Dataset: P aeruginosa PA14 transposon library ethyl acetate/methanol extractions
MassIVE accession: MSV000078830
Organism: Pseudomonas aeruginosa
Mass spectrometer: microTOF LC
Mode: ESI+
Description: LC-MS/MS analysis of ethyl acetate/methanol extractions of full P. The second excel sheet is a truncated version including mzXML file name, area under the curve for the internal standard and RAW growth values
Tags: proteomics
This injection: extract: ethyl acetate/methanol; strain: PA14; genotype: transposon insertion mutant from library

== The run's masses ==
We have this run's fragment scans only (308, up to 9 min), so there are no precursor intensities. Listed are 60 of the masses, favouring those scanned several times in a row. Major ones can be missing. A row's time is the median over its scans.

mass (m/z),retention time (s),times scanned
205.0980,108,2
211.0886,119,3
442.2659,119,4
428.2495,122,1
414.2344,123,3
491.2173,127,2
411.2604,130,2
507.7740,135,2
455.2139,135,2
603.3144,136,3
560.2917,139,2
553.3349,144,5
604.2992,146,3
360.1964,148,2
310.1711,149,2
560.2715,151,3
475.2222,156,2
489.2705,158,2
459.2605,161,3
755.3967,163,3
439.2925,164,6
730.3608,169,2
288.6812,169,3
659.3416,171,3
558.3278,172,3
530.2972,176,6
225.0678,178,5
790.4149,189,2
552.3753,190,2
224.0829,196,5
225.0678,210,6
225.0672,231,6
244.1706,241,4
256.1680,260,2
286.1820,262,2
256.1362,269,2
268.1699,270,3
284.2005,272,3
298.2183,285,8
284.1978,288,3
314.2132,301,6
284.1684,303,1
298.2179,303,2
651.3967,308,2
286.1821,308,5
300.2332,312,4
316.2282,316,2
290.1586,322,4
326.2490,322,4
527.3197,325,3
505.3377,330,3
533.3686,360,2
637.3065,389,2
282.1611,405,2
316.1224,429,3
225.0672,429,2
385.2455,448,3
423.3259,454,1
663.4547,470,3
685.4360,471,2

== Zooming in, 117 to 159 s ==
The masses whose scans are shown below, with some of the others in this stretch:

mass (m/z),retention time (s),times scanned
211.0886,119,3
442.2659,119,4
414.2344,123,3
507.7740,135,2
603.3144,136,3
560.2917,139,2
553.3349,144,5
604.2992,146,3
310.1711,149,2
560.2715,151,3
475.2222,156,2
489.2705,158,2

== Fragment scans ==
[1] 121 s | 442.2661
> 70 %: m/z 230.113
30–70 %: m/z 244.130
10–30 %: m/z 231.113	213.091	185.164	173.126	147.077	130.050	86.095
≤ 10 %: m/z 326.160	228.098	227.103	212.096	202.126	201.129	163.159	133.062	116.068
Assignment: C20H36N5O6+; most likely C20H35N5O6 as [M+H]+. No structure assigned.
Peak formulas, by exact mass: 244.130 C10H18N3O4+; 231.113 C13H15N2O2+; 230.113 C9H16N3O4+; 227.103 C10H15N2O4+; 213.091 C14H13O2+; 201.129 C14H17O+; 185.164 C10H21N2O+; 147.077 C5H11N2O3+; 133.062 C4H9N2O3+; 130.050 C5H8NO3+; 86.095 C5H12N+
Possible structures for C20H35N5O6 [M+H]+ (probability): CCC(C)C(N)C(=O)NC(C(=O)N1CCCC1C(=O)NC(CC(N)=O)C(=O)O)C(C)C (in silico) (0.09); CC(C)CC(N)C(=O)NC(C(=O)N1CCCC1C(=O)NC(CC(N)=O)C(=O)O)C(C)C (in silico) (0.06); none of these (0.85)

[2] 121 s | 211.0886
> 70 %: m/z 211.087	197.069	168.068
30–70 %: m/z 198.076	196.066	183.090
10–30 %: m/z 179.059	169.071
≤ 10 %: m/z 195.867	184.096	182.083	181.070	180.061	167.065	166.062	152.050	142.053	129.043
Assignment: Composition C13H11N2O+; not identified further.
Peak formulas, by exact mass: 211.087 precursor; 197.069 C12H9N2O+ loss of CH2; 183.090 C12H11N2+ loss of CO; 179.059 C12H7N2+ loss of CH4O; 152.050 C11H6N+ loss of C2H5NO

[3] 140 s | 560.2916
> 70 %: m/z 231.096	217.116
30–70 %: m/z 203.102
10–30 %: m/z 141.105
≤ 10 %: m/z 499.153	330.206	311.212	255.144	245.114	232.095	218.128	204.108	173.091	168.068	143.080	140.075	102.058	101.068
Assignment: C24H42N5O10+; most likely C24H41N5O10 as [M+H]+. No structure assigned.
Peak formulas, by exact mass: 245.114 C10H17N2O5+; 231.096 C9H15N2O5+; 218.128 C12H16N3O+; 204.108 C6H14N5O3+; 203.102 C8H15N2O4+; 173.091 C7H13N2O3+
Possible structures for C24H41N5O10 [M+H]+ (probability): CCC(C)C(NC(=O)C(CCC(=O)O)NC(=O)C(N)C(C)O)C(=O)N1CCCC1C(=O)NC(C(=O)O)C(C)O (in silico) (0.12); CC(C)CC(NC(=O)C(CCC(=O)O)NC(=O)C(N)C(C)O)C(=O)N1CCCC1C(=O)NC(C(=O)O)C(C)O (in silico) (0.07); none of these (0.81)

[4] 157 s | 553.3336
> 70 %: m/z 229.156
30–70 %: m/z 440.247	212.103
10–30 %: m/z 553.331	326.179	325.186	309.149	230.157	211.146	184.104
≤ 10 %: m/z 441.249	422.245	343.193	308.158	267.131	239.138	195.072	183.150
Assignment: C26H45N6O7+; most likely C26H44N6O7 as [M+H]+. No structure assigned.
Peak formulas, by exact mass: 553.331 precursor; 440.247 C20H34N5O6+; 422.245 C25H32N3O3+; 309.149 C9H21N6O6+; 239.138 C12H19N2O3+; 212.103 C9H14N3O3+; 195.072 C4H11N4O5+; 183.150 C10H19N2O+

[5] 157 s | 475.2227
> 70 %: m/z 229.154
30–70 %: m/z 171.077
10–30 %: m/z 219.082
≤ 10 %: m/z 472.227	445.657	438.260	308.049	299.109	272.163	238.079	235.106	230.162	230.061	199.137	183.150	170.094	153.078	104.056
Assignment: C20H35N4O7S+; most likely C20H34N4O7S as [M+H]+. No structure assigned.
Peak formulas, by exact mass: 229.154 C11H21N2O3+; 183.150 C10H19N2O+; 171.077 C7H11N2O3+
Possible structures for C20H34N4O7S [M+H]+ (probability): CCC(C)C(NC(=O)C1CCCN1C(=O)C(CCSC)NC(=O)C(N)CC(=O)O)C(=O)O (in silico) (0.10); CSCCC(NC(=O)C(N)CC(=O)O)C(=O)N1CCCC1C(=O)NC(CC(C)C)C(=O)O (in silico) (0.04); none of these (0.86)

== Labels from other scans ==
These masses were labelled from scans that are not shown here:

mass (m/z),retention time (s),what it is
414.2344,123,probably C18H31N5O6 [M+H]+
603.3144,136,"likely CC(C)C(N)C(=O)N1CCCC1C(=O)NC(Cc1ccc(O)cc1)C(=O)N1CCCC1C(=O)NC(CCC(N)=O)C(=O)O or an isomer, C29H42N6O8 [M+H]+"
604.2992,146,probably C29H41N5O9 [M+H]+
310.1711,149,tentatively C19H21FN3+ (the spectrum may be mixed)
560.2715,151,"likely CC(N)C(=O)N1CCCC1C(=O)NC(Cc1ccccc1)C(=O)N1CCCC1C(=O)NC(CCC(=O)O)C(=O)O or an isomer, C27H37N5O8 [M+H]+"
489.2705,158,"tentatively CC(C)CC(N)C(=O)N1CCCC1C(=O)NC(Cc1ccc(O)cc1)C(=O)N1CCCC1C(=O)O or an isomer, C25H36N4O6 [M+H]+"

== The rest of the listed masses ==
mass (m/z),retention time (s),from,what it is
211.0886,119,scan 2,C13H11N2O+
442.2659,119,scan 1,probably C20H35N5O6 [M+H]+
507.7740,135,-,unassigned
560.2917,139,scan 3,probably C24H41N5O10 [M+H]+
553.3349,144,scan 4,probably C26H44N6O7 [M+H]+
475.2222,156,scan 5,probably C20H34N4O7S [M+H]+